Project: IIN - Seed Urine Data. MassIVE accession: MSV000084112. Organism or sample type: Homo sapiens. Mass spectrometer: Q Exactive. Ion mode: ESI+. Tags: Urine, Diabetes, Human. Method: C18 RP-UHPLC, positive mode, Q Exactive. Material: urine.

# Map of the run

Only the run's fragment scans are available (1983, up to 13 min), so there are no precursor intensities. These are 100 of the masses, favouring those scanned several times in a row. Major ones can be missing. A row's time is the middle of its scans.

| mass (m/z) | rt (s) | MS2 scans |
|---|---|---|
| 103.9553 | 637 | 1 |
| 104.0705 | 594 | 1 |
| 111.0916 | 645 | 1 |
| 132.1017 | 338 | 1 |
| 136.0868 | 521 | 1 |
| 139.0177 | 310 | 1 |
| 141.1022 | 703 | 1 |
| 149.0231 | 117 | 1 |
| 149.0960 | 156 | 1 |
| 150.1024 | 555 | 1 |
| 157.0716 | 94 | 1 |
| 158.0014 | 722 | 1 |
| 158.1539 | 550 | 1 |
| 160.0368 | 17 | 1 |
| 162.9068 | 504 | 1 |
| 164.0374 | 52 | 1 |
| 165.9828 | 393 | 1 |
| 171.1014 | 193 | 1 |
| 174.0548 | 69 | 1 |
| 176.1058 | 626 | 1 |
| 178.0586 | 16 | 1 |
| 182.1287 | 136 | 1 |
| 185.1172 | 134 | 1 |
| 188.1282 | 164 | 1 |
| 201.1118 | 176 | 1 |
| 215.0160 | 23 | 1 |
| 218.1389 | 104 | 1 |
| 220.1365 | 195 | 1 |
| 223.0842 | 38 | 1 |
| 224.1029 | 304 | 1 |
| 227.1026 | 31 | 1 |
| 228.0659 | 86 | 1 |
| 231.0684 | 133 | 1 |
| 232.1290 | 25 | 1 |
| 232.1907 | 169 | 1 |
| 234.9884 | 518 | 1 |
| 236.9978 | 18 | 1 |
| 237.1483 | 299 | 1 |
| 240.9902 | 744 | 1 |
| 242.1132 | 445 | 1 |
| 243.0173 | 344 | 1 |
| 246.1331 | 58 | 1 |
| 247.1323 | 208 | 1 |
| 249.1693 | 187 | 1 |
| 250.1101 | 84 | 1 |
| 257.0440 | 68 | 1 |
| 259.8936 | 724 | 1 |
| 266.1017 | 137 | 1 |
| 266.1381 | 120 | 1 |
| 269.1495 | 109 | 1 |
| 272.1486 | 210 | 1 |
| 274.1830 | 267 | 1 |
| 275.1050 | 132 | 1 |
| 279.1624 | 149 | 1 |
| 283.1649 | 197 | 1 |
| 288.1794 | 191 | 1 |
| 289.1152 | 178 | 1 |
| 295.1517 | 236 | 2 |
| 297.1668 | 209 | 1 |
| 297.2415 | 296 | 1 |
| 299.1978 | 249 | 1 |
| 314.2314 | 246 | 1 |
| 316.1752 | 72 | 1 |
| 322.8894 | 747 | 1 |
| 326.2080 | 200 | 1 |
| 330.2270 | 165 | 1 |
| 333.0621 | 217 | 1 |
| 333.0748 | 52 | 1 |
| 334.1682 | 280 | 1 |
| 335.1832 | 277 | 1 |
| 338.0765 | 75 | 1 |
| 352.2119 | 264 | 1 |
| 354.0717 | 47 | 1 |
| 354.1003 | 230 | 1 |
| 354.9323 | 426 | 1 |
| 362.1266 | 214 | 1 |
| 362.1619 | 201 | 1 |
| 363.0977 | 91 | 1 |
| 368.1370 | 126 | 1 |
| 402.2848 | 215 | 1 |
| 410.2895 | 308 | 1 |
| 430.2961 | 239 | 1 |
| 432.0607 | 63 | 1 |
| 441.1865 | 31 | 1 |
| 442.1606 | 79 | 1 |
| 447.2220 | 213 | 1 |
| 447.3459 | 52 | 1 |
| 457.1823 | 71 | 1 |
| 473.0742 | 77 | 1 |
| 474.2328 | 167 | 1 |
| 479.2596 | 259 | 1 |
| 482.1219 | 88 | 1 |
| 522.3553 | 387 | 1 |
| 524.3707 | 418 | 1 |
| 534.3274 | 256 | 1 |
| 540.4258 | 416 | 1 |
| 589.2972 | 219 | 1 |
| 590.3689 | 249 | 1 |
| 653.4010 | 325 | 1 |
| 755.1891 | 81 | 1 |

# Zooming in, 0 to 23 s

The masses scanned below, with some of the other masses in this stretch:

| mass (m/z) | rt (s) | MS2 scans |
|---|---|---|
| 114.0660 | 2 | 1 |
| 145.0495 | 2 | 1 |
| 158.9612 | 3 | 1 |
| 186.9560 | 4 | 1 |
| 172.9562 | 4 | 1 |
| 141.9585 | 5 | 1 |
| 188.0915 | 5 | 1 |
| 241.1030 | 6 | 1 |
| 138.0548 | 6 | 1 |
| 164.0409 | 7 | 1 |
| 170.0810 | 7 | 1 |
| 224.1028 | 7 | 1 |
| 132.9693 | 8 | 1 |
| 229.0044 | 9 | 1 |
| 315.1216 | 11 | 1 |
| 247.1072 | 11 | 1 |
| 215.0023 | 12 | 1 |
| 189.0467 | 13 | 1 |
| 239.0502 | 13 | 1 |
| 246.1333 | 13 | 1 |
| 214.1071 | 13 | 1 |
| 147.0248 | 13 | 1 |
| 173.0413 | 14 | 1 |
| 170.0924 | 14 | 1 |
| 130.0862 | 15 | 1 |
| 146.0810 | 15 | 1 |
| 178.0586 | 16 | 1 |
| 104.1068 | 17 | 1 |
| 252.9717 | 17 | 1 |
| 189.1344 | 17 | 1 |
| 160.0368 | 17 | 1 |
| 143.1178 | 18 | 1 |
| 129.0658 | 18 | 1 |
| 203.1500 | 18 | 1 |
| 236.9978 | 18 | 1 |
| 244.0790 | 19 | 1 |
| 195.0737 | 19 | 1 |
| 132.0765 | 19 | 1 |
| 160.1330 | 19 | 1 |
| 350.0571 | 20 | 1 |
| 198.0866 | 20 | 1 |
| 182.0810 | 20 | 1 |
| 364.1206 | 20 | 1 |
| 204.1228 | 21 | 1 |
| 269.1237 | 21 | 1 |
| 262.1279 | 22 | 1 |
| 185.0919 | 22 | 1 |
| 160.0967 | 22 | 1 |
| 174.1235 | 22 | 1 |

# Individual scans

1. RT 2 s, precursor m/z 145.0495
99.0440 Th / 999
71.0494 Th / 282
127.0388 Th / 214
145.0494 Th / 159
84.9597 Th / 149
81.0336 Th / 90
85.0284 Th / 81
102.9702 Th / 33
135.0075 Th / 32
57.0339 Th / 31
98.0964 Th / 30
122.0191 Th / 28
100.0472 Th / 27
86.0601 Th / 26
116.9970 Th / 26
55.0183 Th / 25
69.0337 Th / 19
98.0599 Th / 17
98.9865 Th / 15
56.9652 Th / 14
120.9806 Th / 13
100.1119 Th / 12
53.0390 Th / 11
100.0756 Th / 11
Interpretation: Composition C6H9O4+; not identified further.
Peak assignments: 71.0494 C4H7O+ (loss of C2H2O3); 81.0336 C5H5O+ (loss of CH2O2 + H2O); 85.0284 C4H5O2+ (loss of C2H4O2); 99.0440 C5H7O2+ (loss of CH2O2); 127.0388 C6H7O3+ (loss of H2O); 145.0494 C6H9O4+ precursor

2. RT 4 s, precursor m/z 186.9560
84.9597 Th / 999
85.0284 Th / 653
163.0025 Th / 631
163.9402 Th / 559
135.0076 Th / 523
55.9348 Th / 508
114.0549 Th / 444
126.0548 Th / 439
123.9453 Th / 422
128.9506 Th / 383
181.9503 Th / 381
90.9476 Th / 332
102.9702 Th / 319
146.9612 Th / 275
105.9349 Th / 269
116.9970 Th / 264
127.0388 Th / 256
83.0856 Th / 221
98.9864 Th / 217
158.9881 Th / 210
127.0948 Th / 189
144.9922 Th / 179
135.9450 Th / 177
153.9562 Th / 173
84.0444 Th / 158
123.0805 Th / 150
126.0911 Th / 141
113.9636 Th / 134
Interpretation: Likely inorganic or metal-containing ion.

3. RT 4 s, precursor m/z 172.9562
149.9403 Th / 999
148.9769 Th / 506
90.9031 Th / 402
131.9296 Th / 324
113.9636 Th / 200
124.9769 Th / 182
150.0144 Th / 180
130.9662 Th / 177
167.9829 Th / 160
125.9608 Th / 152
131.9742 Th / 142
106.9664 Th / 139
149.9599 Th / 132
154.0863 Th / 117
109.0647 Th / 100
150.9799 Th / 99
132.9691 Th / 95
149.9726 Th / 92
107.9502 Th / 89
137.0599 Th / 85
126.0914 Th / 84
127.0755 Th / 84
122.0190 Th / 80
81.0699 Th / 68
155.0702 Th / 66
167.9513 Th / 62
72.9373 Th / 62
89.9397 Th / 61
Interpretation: Likely inorganic or metal-containing ion.

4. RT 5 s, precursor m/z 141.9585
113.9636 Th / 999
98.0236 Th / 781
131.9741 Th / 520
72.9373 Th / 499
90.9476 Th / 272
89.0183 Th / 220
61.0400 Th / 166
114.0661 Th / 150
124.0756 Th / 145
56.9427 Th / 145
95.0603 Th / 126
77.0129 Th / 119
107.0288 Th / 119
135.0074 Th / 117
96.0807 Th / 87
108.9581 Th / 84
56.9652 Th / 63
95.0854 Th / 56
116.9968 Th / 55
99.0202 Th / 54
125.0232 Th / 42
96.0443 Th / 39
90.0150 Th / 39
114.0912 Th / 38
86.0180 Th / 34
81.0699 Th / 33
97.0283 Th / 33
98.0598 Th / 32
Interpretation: Reads as iron adduct ion (FeC3H4NO2+).

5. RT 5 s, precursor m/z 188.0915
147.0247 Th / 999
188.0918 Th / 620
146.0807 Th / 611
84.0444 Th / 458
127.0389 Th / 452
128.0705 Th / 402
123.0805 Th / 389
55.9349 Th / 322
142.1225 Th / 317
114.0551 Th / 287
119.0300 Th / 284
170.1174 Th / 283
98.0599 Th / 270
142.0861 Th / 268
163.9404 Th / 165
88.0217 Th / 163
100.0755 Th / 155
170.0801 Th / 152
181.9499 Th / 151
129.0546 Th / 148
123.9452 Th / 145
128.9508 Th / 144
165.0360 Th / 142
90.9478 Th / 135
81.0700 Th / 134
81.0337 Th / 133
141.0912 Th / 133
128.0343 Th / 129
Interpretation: Best ion formula, uncertain: C8H14NO4+.
Peak assignments: 81.0337 C5H5O+; 81.0700 C6H9+; 84.0444 C4H6NO+; 98.0599 C5H8NO+ (loss of C3H6O3); 100.0755 C5H10NO+ (loss of C3H4O3); 114.0551 C5H8NO2+ (loss of C3H6O2); 127.0389 C6H7O3+ (loss of C2H7NO); 128.0343 C5H6NO3+ (loss of C3H8O); 128.0705 C6H10NO2+ (loss of C2H4O2); 129.0546 C6H9O3+ (loss of C2H5NO); 142.0861 C7H12NO2+ (loss of CH2O2); 146.0807 C6H12NO3+ (loss of C2H2O); 170.0801 C8H12NO3+ (loss of H2O); 188.0918 C8H14NO4+ precursor

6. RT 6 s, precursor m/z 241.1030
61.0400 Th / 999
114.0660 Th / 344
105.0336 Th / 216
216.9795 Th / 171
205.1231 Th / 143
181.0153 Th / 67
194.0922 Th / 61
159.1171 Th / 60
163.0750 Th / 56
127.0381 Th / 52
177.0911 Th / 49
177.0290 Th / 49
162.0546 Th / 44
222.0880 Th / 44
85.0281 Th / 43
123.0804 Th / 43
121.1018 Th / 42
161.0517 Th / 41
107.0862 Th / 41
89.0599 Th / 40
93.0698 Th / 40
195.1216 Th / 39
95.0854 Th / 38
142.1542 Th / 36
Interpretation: Best ion formula, uncertain: C7H17N2O7+. This ion alone may not settle the call.
Peak assignments: 85.0281 C4H5O2+; 89.0599 C4H9O2+; 127.0381 C6H7O3+

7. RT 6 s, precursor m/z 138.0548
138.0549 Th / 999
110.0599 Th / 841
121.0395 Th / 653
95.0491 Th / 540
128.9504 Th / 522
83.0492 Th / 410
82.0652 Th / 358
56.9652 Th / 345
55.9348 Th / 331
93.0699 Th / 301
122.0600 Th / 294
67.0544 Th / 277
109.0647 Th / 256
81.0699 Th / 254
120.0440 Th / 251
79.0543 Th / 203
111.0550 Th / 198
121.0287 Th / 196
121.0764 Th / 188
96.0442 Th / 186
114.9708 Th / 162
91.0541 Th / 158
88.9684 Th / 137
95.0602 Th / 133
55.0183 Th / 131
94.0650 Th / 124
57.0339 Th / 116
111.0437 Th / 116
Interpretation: Composition C7H8NO2+; not identified further.

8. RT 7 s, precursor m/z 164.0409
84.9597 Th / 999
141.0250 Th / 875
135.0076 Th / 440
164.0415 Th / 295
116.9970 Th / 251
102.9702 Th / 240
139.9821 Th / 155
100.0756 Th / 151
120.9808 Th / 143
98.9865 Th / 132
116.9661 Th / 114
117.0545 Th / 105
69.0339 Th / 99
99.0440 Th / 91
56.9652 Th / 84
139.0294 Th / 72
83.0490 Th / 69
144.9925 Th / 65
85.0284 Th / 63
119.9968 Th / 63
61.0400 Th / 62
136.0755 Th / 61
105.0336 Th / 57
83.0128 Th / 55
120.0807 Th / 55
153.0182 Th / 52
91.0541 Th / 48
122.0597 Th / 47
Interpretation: No annotation.

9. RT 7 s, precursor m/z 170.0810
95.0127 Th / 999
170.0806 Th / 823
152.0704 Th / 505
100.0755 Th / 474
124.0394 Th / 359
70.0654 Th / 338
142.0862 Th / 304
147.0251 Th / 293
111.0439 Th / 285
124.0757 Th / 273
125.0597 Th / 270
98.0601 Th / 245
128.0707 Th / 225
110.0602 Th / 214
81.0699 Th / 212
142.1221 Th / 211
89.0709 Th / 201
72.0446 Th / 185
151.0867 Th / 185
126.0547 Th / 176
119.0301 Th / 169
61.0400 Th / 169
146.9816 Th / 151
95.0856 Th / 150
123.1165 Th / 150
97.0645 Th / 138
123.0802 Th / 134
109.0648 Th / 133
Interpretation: Composition C8H12NO3+; not identified further.
Peak assignments: 70.0654 C4H8N+; 72.0446 C3H6NO+ (loss of C5H6O2); 81.0699 C6H9+ (loss of C2H3NO3); 95.0127 C5H3O2+ (loss of C3H9NO); 95.0856 C7H11+ (loss of CHNO3); 97.0645 C6H9O+ (loss of C2H3NO2); 98.0601 C5H8NO+ (loss of C3H4O2); 100.0755 C5H10NO+ (loss of C3H2O2); 109.0648 C7H9O+ (loss of CH3NO2); 110.0602 C6H8NO+ (loss of C2H4O2); 111.0439 C6H7O2+ (loss of C2H5NO); 124.0394 C6H6NO2+ (loss of C2H6O); 124.0757 C7H10NO+ (loss of CH2O2); 125.0597 C7H9O2+ (loss of CH3NO); 126.0547 C6H8NO2+ (loss of C2H4O); 128.0707 C6H10NO2+ (loss of C2H2O); 142.0862 C7H12NO2+ (loss of CO); 152.0704 C8H10NO2+ (loss of H2O); 170.0806 C8H12NO3+ precursor

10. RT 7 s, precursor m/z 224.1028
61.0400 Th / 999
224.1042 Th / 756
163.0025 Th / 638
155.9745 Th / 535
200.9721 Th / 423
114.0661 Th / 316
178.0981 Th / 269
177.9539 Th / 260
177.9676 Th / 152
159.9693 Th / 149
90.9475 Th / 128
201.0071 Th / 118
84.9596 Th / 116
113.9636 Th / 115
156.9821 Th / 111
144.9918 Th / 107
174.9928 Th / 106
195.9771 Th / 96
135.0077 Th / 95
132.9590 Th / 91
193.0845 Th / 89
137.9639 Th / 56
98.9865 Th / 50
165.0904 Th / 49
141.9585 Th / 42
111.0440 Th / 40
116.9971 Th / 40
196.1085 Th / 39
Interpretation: Best ion formula, uncertain: C10H14N3O3+. This ion alone may not settle the call. Some main peaks are unassigned, so the spectrum may be mixed.

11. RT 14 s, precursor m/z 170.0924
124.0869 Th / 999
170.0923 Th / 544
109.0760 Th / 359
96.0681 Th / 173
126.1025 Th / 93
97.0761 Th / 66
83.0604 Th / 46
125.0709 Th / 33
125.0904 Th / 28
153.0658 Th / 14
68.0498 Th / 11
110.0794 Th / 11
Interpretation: C7H11N3O2, seen as [M+H]+. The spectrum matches 3-methylhistidine, Cn1cncc1CC(N)C(=O)O (MSI level 2). The isomer 1-Methyl-L-histidine (Cn1cnc(CC(N)C(=O)O)c1) fits about as well. Class: Organic acids and derivatives > Carboxylic acids and derivatives.
Peak assignments: 68.0498 C4H6N+; 83.0604 C4H7N2+ (loss of C3H5NO2); 97.0761 C5H9N2+ (loss of C2H3NO2); 109.0760 C6H9N2+ (loss of CH3NO2); 124.0869 C6H10N3+ (loss of CH2O2); 125.0709 C6H9N2O+ (loss of CH3NO); 126.1025 C6H12N3+ (loss of CO2); 153.0658 C7H9N2O2+ (loss of NH3); 170.0923 C7H12N3O2+ precursor

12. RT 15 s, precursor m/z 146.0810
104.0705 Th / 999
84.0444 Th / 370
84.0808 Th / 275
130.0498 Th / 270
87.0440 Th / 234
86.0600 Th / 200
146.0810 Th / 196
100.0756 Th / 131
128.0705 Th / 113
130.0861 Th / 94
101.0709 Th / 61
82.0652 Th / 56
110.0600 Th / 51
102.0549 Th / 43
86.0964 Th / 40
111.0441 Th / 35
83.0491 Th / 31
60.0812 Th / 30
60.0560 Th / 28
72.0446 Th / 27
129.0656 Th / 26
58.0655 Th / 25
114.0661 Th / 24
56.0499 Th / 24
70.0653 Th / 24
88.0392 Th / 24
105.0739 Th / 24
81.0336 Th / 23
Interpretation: Composition C6H12NO3+; not identified further.
Peak assignments: 82.0652 C5H8N+ (loss of CH2O2 + H2O); 84.0444 C4H6NO+ (loss of C2H6O2); 84.0808 C5H10N+ (loss of CH2O3); 86.0600 C4H8NO+ (loss of C2H4O2); 87.0440 C4H7O2+ (loss of C2H5NO); 100.0756 C5H10NO+ (loss of CH2O2); 102.0549 C4H8NO2+ (loss of C2H4O); 104.0705 C4H10NO2+ (loss of C2H2O); 110.0600 C6H8NO+ (loss of 2 H2O); 128.0705 C6H10NO2+ (loss of H2O); 130.0498 C5H8NO3+ (loss of CH4); 146.0810 C6H12NO3+ precursor

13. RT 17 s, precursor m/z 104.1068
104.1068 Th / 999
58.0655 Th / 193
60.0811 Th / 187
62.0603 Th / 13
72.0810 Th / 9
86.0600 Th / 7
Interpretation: Best structure, with high confidence: Choline, C[N+](C)(C)CCO (C5H14NO, [M]+). Class: Organonitrogen compounds.
Peak assignments: 58.0655 C3H8N+ dimethyliminium; 60.0811 C3H10N+ protonated trimethylamine; 62.0603 C2H8NO+ (loss of C3H6); 72.0810 C4H10N+ (loss of CH4O); 104.1068 C5H14NO+ precursor
Chance of each structure for C5H14NO [M]+: Choline, C[N+](C)(C)CCO (92%); none of these (8%)

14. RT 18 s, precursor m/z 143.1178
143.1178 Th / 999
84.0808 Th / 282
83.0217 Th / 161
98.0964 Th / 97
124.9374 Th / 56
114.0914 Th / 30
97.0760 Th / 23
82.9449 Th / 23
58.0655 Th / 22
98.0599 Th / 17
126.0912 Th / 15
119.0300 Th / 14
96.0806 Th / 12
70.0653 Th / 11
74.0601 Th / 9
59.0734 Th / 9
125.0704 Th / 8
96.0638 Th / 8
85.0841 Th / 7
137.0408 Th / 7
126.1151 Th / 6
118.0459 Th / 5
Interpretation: Composition C7H15N2O+; not identified further.
Peak assignments: 58.0655 C3H8N+ (loss of C4H7NO); 70.0653 C4H8N+ (loss of C3H7NO); 84.0808 C5H10N+ (loss of C2H5NO); 96.0806 C6H10N+ (loss of CH5NO); 97.0760 C5H9N2+ (loss of C2H6O); 98.0599 C5H8NO+ (loss of C2H7N); 98.0964 C6H12N+ (loss of CH3NO); 114.0914 C6H12NO+ (loss of CH3N); 126.0912 C7H12NO+ (loss of NH3); 143.1178 C7H15N2O+ precursor

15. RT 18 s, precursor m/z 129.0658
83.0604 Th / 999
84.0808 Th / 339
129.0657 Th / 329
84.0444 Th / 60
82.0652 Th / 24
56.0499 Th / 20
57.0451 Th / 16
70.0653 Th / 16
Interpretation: Composition C5H9N2O2+; not identified further.
Peak assignments: 83.0604 C4H7N2+ (loss of CH2O2); 84.0444 C4H6NO+ (loss of CH3NO); 129.0657 C5H9N2O2+ precursor

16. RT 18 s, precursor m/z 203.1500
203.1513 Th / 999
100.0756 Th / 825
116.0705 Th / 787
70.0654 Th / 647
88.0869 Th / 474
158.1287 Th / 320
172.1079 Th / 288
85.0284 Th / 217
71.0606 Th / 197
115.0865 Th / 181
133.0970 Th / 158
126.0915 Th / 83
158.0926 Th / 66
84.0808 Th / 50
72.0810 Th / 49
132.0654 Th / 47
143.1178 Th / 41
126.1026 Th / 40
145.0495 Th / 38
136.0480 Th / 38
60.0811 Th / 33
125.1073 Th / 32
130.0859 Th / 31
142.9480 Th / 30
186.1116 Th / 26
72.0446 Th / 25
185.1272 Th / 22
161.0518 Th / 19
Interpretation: Likely formula C8H18N4O2 ([M+H]+, ion C8H19N4O2+). Class: Carboxylic acids and derivatives.
Peak assignments: 70.0654 C4H8N+; 71.0606 C3H7N2+; 72.0810 C4H10N+; 84.0808 C5H10N+; 85.0284 C4H5O2+; 88.0869 C3H10N3+; 100.0756 C5H10NO+; 115.0865 C5H11N2O+ (loss of C3H8N2O); 116.0705 C5H10NO2+ (loss of C3H9N3); 126.0915 C7H12NO+ (loss of CH7N3O); 126.1026 C6H12N3+ (loss of C2H7NO2); 133.0970 C5H13N2O2+ (loss of C3H6N2); 143.1178 C7H15N2O+ (loss of CH4N2O); 158.0926 C6H12N3O2+ (loss of C2H7N); 158.1287 C7H16N3O+ (loss of CH3NO); 172.1079 C7H14N3O2+ (loss of CH5N); 203.1513 C8H19N4O2+ precursor
Chance of each structure for C8H18N4O2 [M+H]+: Symmetric dimethylarginine, CN=C(NC)NCCCC(N)C(=O)O (42%); none of these (58%)

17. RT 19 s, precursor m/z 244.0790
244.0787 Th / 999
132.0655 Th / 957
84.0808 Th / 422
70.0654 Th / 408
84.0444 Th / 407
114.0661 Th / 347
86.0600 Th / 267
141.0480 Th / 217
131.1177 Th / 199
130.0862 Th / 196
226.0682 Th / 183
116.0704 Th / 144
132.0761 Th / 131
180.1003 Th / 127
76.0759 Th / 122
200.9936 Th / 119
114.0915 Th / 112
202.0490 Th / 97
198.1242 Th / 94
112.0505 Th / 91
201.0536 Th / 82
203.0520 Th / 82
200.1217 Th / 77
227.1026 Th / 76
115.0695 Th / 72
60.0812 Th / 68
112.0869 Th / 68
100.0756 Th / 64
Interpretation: Likely formula C8H15NO6 ([M+Na]+, ion C8H15NNaO6+).
Peak assignments: 60.0812 C3H10N+; 70.0654 C4H8N+; 76.0759 C3H10NO+; 84.0444 C4H6NO+; 84.0808 C5H10N+; 86.0600 C4H8NO+; 100.0756 C5H10NO+; 114.0915 C6H12NO+; 116.0704 C5H10NO2+; 130.0862 C6H12NO2+; 132.0655 C5H10NO3+; 203.0520 C6H12NaO6+ (loss of C2H3N); 226.0682 C8H13NNaO5+ (loss of H2O); 244.0787 C8H15NNaO6+ precursor
Chance of each structure for C8H15NO6 [M+Na]+: N-acetylglucosamine, CC(=O)NC1C(O)OC(CO)C(O)C1O (6%); N-Acetyl-D-Mannosamine, CC(=O)NC(C=O)C(O)C(O)C(O)CO (5%); none of these (89%)

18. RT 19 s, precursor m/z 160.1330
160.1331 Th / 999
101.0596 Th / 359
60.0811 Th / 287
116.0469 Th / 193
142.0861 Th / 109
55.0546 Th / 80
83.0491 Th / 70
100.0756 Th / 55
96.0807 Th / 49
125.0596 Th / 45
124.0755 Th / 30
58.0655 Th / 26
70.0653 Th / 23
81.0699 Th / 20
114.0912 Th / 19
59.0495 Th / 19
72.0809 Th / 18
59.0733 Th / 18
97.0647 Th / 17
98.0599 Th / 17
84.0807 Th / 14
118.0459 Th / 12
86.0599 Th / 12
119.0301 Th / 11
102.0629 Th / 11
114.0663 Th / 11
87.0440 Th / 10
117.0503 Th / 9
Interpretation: Composition C8H18NO2+; not identified further.
Peak assignments: 55.0546 C4H7+; 58.0655 C3H8N+; 59.0495 C3H7O+; 60.0811 C3H10N+; 70.0653 C4H8N+ (loss of C4H10O2); 72.0809 C4H10N+ (loss of C4H8O2); 81.0699 C6H9+; 83.0491 C5H7O+; 96.0807 C6H10N+; 97.0647 C6H9O+; 98.0599 C5H8NO+; 100.0756 C5H10NO+ (loss of C3H8O); 101.0596 C5H9O2+ (loss of C3H9N); 114.0912 C6H12NO+ (loss of C2H6O); 160.1331 C8H18NO2+ precursor

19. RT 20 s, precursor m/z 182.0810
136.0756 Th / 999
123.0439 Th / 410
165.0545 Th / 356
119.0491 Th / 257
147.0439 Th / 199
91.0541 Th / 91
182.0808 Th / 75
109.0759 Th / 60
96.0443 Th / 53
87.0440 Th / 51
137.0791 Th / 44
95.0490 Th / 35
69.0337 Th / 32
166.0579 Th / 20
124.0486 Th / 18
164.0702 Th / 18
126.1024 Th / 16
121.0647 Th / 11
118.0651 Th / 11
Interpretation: Composition C9H12NO3+; not identified further. Class: Carboxylic acids and derivatives.
Peak assignments: 87.0440 C4H7O2+ (loss of C5H5NO); 91.0541 C7H7+ (loss of C2H5NO3); 96.0443 C5H6NO+ (loss of C4H6O2); 119.0491 C8H7O+ (loss of CH5NO2); 123.0439 C7H7O2+ (loss of C2H5NO); 136.0756 C8H10NO+ (loss of CH2O2); 147.0439 C9H7O2+ (loss of H2O + NH3); 165.0545 C9H9O3+ (loss of NH3); 182.0808 C9H12NO3+ precursor

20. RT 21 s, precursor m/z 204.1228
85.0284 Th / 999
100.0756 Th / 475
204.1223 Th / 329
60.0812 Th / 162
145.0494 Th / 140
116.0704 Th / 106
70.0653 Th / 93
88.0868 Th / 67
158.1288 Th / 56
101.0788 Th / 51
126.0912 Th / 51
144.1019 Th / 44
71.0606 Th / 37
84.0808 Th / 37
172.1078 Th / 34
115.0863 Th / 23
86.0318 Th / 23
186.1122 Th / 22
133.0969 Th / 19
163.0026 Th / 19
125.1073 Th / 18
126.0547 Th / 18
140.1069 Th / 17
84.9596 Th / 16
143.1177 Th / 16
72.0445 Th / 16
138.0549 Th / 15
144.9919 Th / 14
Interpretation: Composition C9H18NO4+; not identified further.
Peak assignments: 60.0812 C3H10N+; 70.0653 C4H8N+; 85.0284 C4H5O2+; 100.0756 C5H10NO+; 116.0704 C5H10NO2+ (loss of C4H8O2); 126.0912 C7H12NO+ (loss of C2H6O3); 144.1019 C7H14NO2+ (loss of C2H4O2); 145.0494 C6H9O4+ (loss of C3H9N); 204.1223 C9H18NO4+ precursor

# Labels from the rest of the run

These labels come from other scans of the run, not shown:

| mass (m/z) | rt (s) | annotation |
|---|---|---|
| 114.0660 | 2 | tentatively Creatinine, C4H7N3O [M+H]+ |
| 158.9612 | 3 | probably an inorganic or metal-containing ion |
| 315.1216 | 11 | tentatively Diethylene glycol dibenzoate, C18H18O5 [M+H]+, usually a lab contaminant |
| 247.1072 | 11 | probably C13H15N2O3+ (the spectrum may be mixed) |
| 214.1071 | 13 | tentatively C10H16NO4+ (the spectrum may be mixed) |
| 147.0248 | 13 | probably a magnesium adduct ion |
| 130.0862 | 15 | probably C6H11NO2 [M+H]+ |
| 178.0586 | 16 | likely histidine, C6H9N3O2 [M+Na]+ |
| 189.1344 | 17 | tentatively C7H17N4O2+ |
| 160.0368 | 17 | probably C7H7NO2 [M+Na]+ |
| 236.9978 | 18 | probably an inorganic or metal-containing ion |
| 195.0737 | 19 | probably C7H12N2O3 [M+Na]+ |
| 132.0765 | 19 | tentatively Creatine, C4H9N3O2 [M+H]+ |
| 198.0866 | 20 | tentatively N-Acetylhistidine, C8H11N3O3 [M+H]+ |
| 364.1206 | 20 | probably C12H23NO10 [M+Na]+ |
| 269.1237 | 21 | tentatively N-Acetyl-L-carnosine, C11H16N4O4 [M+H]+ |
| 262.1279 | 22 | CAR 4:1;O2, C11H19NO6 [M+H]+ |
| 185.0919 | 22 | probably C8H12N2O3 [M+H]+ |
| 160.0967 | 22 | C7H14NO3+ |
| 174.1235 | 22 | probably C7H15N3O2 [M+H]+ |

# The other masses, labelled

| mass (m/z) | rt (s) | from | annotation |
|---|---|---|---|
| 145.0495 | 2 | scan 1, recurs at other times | C6H9O4+ (perhaps background, or a peak's tail) |
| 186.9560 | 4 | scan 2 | probably an inorganic or metal-containing ion |
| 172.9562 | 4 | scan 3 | probably an inorganic or metal-containing ion |
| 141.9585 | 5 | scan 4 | probably an iron adduct ion |
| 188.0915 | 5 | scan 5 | tentatively C8H14NO4+ |
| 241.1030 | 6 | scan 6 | tentatively C7H17N2O7+ |
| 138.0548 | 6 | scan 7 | probably C7H8NO2+ |
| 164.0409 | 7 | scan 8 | unknown |
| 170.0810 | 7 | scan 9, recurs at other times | C8H12NO3+ (perhaps background, or a peak's tail) |
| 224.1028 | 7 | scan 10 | tentatively C10H14N3O3+ (the spectrum may be mixed) |
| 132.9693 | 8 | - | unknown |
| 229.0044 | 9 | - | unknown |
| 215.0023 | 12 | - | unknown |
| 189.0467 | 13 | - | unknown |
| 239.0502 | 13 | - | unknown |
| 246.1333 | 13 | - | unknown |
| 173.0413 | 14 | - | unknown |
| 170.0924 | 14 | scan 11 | putatively 3-methylhistidine or an isomer, C7H11N3O2 [M+H]+ |
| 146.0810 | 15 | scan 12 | C6H12NO3+ |
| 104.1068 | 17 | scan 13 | Choline, C5H14NO [M]+ |
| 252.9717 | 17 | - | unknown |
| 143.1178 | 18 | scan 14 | C7H15N2O+ |
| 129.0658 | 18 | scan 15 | C5H9N2O2+ |
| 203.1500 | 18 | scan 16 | probably C8H18N4O2 [M+H]+ |
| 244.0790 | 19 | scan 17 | probably C8H15NO6 [M+Na]+ |
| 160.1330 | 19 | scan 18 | C8H18NO2+ |
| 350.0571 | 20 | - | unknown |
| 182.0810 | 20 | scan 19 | C9H12NO3+ |
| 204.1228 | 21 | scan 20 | C9H18NO4+ |